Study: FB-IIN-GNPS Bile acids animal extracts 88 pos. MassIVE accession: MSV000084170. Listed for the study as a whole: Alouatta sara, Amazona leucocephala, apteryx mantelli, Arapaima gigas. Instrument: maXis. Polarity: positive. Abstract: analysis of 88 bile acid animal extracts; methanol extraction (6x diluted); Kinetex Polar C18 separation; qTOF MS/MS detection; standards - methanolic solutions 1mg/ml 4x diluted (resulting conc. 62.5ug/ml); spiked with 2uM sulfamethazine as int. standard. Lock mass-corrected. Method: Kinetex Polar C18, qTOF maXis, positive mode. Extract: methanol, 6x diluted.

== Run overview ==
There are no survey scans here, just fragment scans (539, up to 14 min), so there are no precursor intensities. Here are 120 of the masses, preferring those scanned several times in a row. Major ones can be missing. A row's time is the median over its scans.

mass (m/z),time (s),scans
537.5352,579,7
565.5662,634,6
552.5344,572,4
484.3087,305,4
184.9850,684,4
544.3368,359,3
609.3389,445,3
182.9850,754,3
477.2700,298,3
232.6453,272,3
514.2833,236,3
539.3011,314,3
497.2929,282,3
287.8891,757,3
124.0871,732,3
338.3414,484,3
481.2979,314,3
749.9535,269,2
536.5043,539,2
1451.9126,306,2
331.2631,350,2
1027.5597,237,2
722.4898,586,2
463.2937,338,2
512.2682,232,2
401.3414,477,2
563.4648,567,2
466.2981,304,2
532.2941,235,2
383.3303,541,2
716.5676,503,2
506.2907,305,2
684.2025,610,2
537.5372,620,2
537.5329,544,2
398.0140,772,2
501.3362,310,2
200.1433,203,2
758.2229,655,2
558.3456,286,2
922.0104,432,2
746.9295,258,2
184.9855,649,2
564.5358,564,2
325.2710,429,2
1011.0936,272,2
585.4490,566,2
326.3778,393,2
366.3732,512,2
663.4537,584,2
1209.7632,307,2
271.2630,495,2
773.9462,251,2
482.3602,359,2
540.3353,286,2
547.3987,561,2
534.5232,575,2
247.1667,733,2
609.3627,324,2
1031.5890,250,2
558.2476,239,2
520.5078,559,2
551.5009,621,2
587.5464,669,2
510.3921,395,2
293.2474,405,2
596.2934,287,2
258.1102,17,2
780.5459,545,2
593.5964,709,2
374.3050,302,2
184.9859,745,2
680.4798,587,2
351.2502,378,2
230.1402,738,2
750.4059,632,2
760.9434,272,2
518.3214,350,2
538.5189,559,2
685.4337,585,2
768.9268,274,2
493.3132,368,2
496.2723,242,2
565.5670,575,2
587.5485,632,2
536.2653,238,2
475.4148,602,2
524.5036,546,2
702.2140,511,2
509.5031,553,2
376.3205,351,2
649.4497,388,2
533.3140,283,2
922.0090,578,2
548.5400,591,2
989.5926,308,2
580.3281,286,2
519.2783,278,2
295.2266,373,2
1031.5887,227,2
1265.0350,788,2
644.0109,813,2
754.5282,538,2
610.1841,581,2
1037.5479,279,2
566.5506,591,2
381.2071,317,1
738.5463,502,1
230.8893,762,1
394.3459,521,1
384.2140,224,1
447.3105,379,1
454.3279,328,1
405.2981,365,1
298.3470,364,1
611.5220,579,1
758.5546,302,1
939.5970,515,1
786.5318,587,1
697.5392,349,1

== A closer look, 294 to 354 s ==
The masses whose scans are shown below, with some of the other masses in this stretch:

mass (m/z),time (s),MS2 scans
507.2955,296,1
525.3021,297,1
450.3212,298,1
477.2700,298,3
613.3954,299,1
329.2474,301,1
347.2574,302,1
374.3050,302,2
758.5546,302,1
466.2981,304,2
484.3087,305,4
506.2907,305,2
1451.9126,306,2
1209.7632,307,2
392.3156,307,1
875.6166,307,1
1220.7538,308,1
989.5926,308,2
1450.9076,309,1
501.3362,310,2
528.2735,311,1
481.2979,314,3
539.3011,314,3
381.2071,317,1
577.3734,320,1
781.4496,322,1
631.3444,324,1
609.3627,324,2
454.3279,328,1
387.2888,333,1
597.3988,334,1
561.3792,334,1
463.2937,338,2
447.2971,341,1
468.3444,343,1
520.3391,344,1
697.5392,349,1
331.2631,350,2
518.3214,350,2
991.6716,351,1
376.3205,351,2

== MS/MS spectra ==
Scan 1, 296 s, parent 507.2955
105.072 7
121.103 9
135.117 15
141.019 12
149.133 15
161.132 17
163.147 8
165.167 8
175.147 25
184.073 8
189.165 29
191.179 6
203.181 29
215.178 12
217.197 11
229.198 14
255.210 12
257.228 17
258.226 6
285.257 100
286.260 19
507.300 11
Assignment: Tentative composition C28H43O8+.
Peak formulas, by exact mass: 507.300: C28H43O8+ (precursor); 285.257: C21H33+; 191.179: C14H23+; 189.165: C14H21+; 175.147: C13H19+; 163.147: C12H19+; 161.132: C12H17+; 149.133: C11H17+; 141.019: C6H5O4+; 135.117: C10H15+

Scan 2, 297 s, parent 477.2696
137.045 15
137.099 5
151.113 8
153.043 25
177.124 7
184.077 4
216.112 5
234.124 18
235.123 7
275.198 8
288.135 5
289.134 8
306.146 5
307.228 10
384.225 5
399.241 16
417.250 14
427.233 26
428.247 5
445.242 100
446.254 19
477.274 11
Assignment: Tentative composition C24H37N4O6+.
Peak formulas, by exact mass: 477.274: C24H37N4O6+ (precursor); 446.254: C23H34N4O5+•; 427.233: C23H31N4O4+; 417.250: C22H33N4O4+ (C2H4O2 lost); 307.228: C19H31O3+; 306.146: C15H20N3O4+; 288.135: C15H18N3O3+; 235.123: C16H15N2+; 234.124: C12H16N3O2+; 177.124: C7H17N2O3+; 153.043: C7H7NO3+•

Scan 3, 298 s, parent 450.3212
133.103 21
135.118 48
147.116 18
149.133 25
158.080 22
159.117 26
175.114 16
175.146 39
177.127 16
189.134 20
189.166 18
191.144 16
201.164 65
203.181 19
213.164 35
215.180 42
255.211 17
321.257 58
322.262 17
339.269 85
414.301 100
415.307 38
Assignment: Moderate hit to Glycoursodeoxycholic acid, CC(CCC(=O)NCC(=O)O)C1CCC2C3C(O)CC4CC(O)CCC4(C)C3CCC12C; C26H43NO5 as [M+H]+. The formula is firmer than the structure. Alternative with the same formula: glycodeoxycholic acid (CC(CCC(=O)NCC(=O)O)C1CCC2C3CCC4CC(O)CCC4(C)C3CC(O)C12C).
Peak formulas, by exact mass: 414.301: C26H40NO3+ (2 H2O lost); 339.269: C24H35O+; 321.257: C24H33+; 215.180: C16H23+; 213.164: C16H21+; 201.164: C15H21+; 191.144: C13H19O+; 177.127: C12H17O+; 159.117: C12H15+; 158.080: C7H12NO3+; 149.133: C11H17+; 147.116: C11H15+

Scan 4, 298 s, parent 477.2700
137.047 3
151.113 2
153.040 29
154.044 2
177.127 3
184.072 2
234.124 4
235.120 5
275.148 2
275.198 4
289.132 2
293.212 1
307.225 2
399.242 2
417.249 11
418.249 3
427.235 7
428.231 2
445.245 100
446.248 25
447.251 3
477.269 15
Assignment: Tentative composition C24H37N4O6+.
Peak formulas, by exact mass: 477.269: C24H37N4O6+ (precursor); 445.245: C23H33N4O5+ (CH4O lost); 427.235: C23H31N4O4+; 417.249: C22H33N4O4+ (C2H4O2 lost); 235.120: C11H15N4O2+; 153.040: C5H5N4O2+

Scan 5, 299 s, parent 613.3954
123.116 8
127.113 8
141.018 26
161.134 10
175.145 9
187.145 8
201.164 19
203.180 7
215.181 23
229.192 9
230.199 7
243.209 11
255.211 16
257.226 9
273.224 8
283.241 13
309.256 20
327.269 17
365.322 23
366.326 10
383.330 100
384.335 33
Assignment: Tentative composition C33H57O10+. The call may need more than this one scan.
Peak formulas, by exact mass: 383.330: C27H43O+; 327.269: C23H35O+; 257.226: C19H29+; 255.211: C19H27+; 203.180: C15H23+; 201.164: C15H21+; 141.018: C6H5O4+

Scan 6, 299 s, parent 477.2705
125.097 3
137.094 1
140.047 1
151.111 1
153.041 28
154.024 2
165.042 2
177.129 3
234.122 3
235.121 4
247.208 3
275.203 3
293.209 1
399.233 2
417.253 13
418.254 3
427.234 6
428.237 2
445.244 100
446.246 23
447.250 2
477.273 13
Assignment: Tentative composition C24H37N4O6+.
Peak formulas, by exact mass: 477.273: C24H37N4O6+ (precursor); 445.244: C23H33N4O5+ (CH4O lost); 427.234: C23H31N4O4+; 153.041: C5H5N4O2+

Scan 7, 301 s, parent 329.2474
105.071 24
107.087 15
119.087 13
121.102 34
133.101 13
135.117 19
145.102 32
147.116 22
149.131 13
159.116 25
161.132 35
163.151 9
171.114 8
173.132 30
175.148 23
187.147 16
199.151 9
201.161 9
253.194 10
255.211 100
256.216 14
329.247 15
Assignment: The ion is C22H33O2+. Class: Steroids and steroid derivatives.
Peak formulas, by exact mass: 329.247: C22H33O2+ (precursor); 255.211: C19H27+ (C3H6O2 lost); 253.194: C19H25+ (C3H8O2 lost); 187.147: C14H19+; 175.148: C13H19+; 161.132: C12H17+; 159.116: C12H15+; 147.116: C11H15+; 145.102: C11H13+; 135.117: C10H15+; 133.101: C10H13+; 121.102: C9H13+; 105.071: C8H9+

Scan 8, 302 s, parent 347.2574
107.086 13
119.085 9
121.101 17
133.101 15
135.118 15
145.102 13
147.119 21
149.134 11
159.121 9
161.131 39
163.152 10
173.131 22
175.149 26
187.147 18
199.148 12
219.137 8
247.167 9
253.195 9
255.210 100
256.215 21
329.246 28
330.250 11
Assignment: The ion is C22H35O3+. Another ion of the same compound would help confirm this.

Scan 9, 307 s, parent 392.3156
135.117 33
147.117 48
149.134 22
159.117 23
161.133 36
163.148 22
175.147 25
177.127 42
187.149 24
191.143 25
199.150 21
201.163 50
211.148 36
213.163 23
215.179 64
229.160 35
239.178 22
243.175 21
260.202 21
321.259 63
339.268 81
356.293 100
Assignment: The ion is C24H42NO3+.
Peak formulas, by exact mass: 339.268: C24H35O+ (2 H2O + NH3 lost); 321.259: C24H33+; 260.202: C17H26NO+; 215.179: C16H23+; 213.163: C16H21+; 211.148: C16H19+; 201.163: C15H21+; 191.143: C13H19O+; 187.149: C14H19+; 177.127: C12H17O+; 175.147: C13H19+; 163.148: C12H19+; 161.133: C12H17+; 159.117: C12H15+; 147.117: C11H15+; 135.117: C10H15+

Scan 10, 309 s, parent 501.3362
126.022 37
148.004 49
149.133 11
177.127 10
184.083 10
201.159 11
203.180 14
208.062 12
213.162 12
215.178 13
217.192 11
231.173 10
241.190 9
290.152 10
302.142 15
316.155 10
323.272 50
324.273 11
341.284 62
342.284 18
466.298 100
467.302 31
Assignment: Likely Taurolithocholic acid, CC(CCC(=O)NCCS(=O)(=O)O)C1CCC2C3CCC4CC(O)CCC4(C)C3CCC12C or a close isomer (C26H45NO5S, [M+NH4]+). Class: Steroids and steroid derivatives. A better scan would help confirm this.
Peak formulas, by exact mass: 466.298: C26H44NO4S+ (H2O + NH3 lost); 341.284: C24H37O+; 323.272: C24H35+; 302.142: C14H24NO4S+; 231.173: C16H23O+; 203.180: C15H23+; 201.159: C10H21N2O2+; 177.127: C12H17O+; 149.133: C11H17+; 126.022: C2H8NO3S+
Candidates for C26H45NO5S [M+NH4]+, with the chance of each: Taurolithocholic acid, CC(CCC(=O)NCCS(=O)(=O)O)C1CCC2C3CCC4CC(O)CCC4(C)C3CCC12C: 0.38; CC(CCC(=O)NCCS(=O)(=O)O)C1CCC2C3CCC4CC(O)CCC4(C)C3CC(C)C12: 0.03; not listed: 0.59

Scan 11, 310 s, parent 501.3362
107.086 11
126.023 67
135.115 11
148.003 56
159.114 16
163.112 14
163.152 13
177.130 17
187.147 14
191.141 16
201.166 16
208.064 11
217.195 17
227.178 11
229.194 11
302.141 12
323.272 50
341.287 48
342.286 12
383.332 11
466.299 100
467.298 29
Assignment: Likely Taurolithocholic acid, CC(CCC(=O)NCCS(=O)(=O)O)C1CCC2C3CCC4CC(O)CCC4(C)C3CCC12C or a close isomer (C26H45NO5S, [M+NH4]+). Class: Steroids and steroid derivatives.
Peak formulas, by exact mass: 466.299: C26H44NO4S+ (H2O + NH3 lost); 341.287: C21H41OS+; 229.194: C17H25+; 217.195: C16H25+; 208.064: C7H14NO4S+; 187.147: C14H19+; 177.130: C9H21OS+; 163.112: C11H15O+; 126.023: C2H8NO3S+; 107.086: C8H11+
Candidates for C26H45NO5S [M+NH4]+, with the chance of each: Taurolithocholic acid, CC(CCC(=O)NCCS(=O)(=O)O)C1CCC2C3CCC4CC(O)CCC4(C)C3CCC12C: 0.39; CC(CCC(=O)NCCS(=O)(=O)O)C1CCC2C3CCC4CC(O)CCC4(C)C3CC(C)C12: 0.03; not listed: 0.58

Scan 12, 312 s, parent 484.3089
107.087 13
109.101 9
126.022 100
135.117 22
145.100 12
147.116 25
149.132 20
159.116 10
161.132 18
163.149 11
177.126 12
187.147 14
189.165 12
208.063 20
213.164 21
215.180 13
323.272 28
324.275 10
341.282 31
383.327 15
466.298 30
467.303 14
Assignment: Tentatively Taurolithocholic acid, CC(CCC(=O)NCCS(=O)(=O)O)C1CCC2C3CCC4CC(O)CCC4(C)C3CCC12C (C26H45NO5S, [M+H]+). Class: Steroids and steroid derivatives.
Peak formulas, by exact mass: 466.298: C26H44NO4S+ (H2O lost); 323.272: C24H35+; 215.180: C16H23+; 213.164: C16H21+; 189.165: C14H21+; 161.132: C12H17+; 159.116: C12H15+; 149.132: C11H17+; 147.116: C11H15+; 145.100: C11H13+; 135.117: C10H15+; 126.022: C2H8NO3S+; 109.101: C8H13+
Candidates for C26H45NO5S [M+H]+, with the chance of each: Taurolithocholic acid, CC(CCC(=O)NCCS(=O)(=O)O)C1CCC2C3CCC4CC(O)CCC4(C)C3CCC12C: 0.56; CC(CCC(=O)NCCS(=O)(=O)O)C1CCC2C3CCC4CC(O)CCC4(C)C3CC(C)C12: 0.04; not listed: 0.40

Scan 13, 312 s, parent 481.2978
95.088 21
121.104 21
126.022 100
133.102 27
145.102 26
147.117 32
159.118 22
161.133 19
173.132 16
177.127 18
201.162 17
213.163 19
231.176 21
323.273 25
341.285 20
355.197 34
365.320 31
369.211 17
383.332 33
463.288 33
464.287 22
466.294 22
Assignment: Tentative composition C27H45O5S+. A better scan would help confirm this.

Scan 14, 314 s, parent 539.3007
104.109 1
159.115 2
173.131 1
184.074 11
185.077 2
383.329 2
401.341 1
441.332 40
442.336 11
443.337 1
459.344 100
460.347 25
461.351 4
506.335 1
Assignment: Ion C27H48NaO7S+, likely [M+Na]+ of C27H48O7S; structure open. Class: Steroids and steroid derivatives.
Peak formulas, by exact mass: 459.344: C27H48NaO4+ (SO3 lost)

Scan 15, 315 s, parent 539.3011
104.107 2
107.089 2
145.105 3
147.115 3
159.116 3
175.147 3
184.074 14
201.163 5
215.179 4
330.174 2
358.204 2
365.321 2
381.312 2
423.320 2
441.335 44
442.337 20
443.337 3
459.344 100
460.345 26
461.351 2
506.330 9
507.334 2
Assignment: Ion C27H48NaO7S+, likely [M+Na]+ of C27H48O7S; structure open.
Peak formulas, by exact mass: 459.344: C27H48NaO4+ (SO3 lost); 441.335: C27H46NaO3+ (H2O4S lost); 215.179: C16H23+

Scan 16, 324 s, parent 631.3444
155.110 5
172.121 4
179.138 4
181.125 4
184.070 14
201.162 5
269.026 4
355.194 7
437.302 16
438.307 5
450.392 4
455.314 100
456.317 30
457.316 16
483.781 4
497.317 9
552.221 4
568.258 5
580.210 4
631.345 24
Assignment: Tentative composition C33H52NaO10+.
Peak formulas, by exact mass: 631.345: C33H52NaO10+ (precursor); 455.314: C27H44NaO4+; 437.302: C27H42NaO3+; 269.026: C9H10NaO8+

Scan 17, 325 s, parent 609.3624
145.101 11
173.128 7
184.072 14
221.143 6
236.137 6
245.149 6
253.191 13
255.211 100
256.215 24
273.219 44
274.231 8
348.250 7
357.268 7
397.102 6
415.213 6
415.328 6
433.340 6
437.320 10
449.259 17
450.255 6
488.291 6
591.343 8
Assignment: Tentative composition C33H53O10+. Another ion of the same compound would help confirm this.

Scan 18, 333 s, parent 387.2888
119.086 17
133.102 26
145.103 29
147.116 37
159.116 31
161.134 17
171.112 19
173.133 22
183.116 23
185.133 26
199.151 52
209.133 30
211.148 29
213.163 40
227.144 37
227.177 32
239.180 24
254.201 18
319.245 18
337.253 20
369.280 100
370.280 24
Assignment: The ion is C25H39O3+.

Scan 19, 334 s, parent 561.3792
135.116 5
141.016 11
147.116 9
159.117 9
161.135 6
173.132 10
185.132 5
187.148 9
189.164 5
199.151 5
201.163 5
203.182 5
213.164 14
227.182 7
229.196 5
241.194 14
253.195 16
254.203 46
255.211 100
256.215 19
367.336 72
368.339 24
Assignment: Tentative composition C33H53O7+.
Peak formulas, by exact mass: 367.336: C27H43+; 255.211: C19H27+; 254.203: C19H26+•; 253.195: C19H25+; 213.164: C16H21+; 201.163: C15H21+; 189.164: C14H21+; 187.148: C14H19+; 185.132: C14H17+; 173.132: C13H17+; 159.117: C12H15+; 147.116: C11H15+
Candidates for C33H52O7 [M+H]+, with the chance of each: Vitamin D3 glucosiduronate, C=C1CCC(OC2OC(C(=O)O)C(O)C(O)C2O)CC1=CC=C1CCCC2(C)C1CCC2C(C)CCCC(C)C: 0.35; not listed: 0.65

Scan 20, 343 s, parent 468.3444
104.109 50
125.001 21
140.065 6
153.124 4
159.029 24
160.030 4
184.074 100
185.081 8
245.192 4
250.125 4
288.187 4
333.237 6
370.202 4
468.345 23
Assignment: Tentatively the lipid LPC O-15:0 (C23H50NO6P, [M+H]+). The call may need more than this one scan.
Peak formulas, by exact mass: 468.345: C23H51NO6P+ (precursor); 184.074: C5H15NO4P+

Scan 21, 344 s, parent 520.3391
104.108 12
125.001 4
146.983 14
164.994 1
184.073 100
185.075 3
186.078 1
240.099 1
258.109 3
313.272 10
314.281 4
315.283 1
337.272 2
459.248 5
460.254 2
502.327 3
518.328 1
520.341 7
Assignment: Tentatively the lipid LPC 18:2 (C26H50NO7P, [M+H]+).
Peak formulas, by exact mass: 520.341: C26H51NO7P+ (precursor); 184.073: C5H15NO4P+; 104.108: C5H14NO+

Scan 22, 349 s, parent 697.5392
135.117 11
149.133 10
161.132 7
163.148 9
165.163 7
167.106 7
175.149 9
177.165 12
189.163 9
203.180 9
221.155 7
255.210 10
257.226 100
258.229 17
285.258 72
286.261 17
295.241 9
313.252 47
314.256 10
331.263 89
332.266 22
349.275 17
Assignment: Tentative composition C44H73O6+.
Peak formulas, by exact mass: 349.275: C22H37O3+; 331.263: C22H35O2+; 313.252: C22H33O+; 285.258: C21H33+; 257.226: C19H29+; 255.210: C19H27+; 203.180: C15H23+; 189.163: C14H21+; 175.149: C13H19+; 167.106: C10H15O2+; 165.163: C12H21+; 163.148: C12H19+; 161.132: C12H17+; 149.133: C11H17+; 135.117: C10H15+

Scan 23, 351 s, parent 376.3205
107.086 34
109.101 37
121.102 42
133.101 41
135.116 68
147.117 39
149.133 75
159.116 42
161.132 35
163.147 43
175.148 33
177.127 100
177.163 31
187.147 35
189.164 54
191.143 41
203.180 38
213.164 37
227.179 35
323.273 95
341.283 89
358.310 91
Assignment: Tentatively CC(CCC(N)=O)C1CCC2C3CCC4CC(O)CCC4(C)C3CCC12C or a related isomer (C24H41NO2, [M+H]+).
Peak formulas, by exact mass: 358.310: C24H40NO+ (H2O lost); 341.283: C24H37O+ (H2O + NH3 lost); 323.273: C24H35+ (2 H2O + NH3 lost); 203.180: C15H23+; 191.143: C13H19O+; 189.164: C14H21+; 177.163: C13H21+; 177.127: C12H17O+; 175.148: C13H19+; 161.132: C12H17+; 159.116: C12H15+; 149.133: C11H17+; 147.117: C11H15+; 135.116: C10H15+; 133.101: C10H13+; 121.102: C9H13+; 109.101: C8H13+; 107.086: C8H11+
Candidates for C24H41NO2 [M+H]+, with the chance of each: CC(CCC(N)=O)C1CCC2C3CCC4CC(O)CCC4(C)C3CCC12C: 0.36; CC(CCC(N)=O)C1CCC2C3C(O)CC4CCCCC4(C)C3CCC12C: 0.13; not listed: 0.51

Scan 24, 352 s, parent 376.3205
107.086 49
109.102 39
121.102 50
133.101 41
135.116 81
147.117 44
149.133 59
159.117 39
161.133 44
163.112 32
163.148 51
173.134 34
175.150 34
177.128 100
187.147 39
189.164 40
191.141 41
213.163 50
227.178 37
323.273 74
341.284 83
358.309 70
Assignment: Tentatively CC(CCC(N)=O)C1CCC2C3CCC4CC(O)CCC4(C)C3CCC12C or a related isomer (C24H41NO2, [M+H]+). Class: Steroids and steroid derivatives.
Peak formulas, by exact mass: 358.309: C24H40NO+ (H2O lost); 341.284: C24H37O+ (H2O + NH3 lost); 323.273: C24H35+ (2 H2O + NH3 lost); 189.164: C14H21+; 187.147: C14H19+; 177.128: C12H17O+; 163.148: C12H19+; 163.112: C11H15O+; 161.133: C12H17+; 159.117: C12H15+; 149.133: C11H17+; 147.117: C11H15+; 135.116: C10H15+; 133.101: C10H13+; 121.102: C9H13+; 109.102: C8H13+; 107.086: C8H11+
Candidates for C24H41NO2 [M+H]+, with the chance of each: CC(CCC(N)=O)C1CCC2C3CCC4CC(O)CCC4(C)C3CCC12C: 0.36; CC(CCC(N)=O)C1CCC2C3C(O)CC4CCCCC4(C)C3CCC12C: 0.13; not listed: 0.51

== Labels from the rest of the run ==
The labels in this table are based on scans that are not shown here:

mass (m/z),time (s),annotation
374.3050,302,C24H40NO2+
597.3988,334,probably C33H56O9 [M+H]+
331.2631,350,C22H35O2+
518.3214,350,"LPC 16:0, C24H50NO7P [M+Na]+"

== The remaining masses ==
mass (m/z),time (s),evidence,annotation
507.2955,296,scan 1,tentatively C28H43O8+
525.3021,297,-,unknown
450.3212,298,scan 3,"tentatively Glycoursodeoxycholic acid or an isomer, C26H43NO5 [M+H]+"
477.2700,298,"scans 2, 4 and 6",tentatively C24H37N4O6+
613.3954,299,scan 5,tentatively C33H57O10+
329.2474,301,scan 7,C22H33O2+
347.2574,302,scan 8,probably C22H35O3+
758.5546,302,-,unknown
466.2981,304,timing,probably [M+H-H2O]+ of the molecule that gives 484.3087 (tentatively Taurolithocholic acid)
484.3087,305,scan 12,"tentatively Taurolithocholic acid, C26H45NO5S [M+H]+"
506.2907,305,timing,probably [M+Na]+ of the molecule that gives 501.3362 (likely Taurolithocholic acid or an isomer)
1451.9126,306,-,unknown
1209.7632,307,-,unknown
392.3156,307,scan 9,C24H42NO3+
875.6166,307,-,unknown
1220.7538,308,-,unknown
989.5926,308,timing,probably [2M+Na]+ of the molecule that gives 501.3362 (likely Taurolithocholic acid or an isomer)
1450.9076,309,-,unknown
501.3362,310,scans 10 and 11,"likely Taurolithocholic acid or an isomer, C26H45NO5S [M+NH4]+"
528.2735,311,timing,probably [M+2Na-H]+ of the molecule that gives 501.3362 (likely Taurolithocholic acid or an isomer)
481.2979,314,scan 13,tentatively C27H45O5S+
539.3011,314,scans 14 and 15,probably C27H48O7S [M+Na]+
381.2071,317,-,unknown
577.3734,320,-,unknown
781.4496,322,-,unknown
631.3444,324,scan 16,tentatively C33H52NaO10+
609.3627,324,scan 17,tentatively C33H53O10+
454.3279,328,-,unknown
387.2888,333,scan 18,probably C25H39O3+
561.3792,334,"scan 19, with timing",probably [M+H-2H2O]+ of the molecule that gives 597.3988 (C33H56O9)
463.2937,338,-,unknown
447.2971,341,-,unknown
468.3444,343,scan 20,"tentatively LPC O-15:0, C23H50NO6P [M+H]+"
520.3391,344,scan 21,"tentatively LPC 18:2, C26H50NO7P [M+H]+"
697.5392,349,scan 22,tentatively C44H73O6+
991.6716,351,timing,probably [2M+H]+ of the molecule that gives 518.3214 (LPC 16:0)
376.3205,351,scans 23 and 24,"tentatively CC(CCC(N)=O)C1CCC2C3CCC4CC(O)CCC4(C)C3CCC12C or an isomer, C24H41NO2 [M+H]+"

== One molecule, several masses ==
- At 305 s, 2 masses probably come from one molecule, tentatively Taurolithocholic acid (C26H45NO5S): 484.3087 [M+H]+ and 466.2981 [M+H-H2O]+.
- At 310 s, 4 masses probably come from one molecule, likely Taurolithocholic acid or an isomer (C26H45NO5S): 501.3362 [M+NH4]+, 506.2907 [M+Na]+, 528.2735 [M+2Na-H]+ and 989.5926 [2M+Na]+.
- At 334 s, 2 masses probably come from one molecule, C33H56O9: 597.3988 [M+H]+ and 561.3792 [M+H-2H2O]+.
- At 350 s, 2 masses probably come from one molecule, LPC 16:0 (C24H50NO7P): 518.3214 [M+Na]+ and 991.6716 [2M+H]+.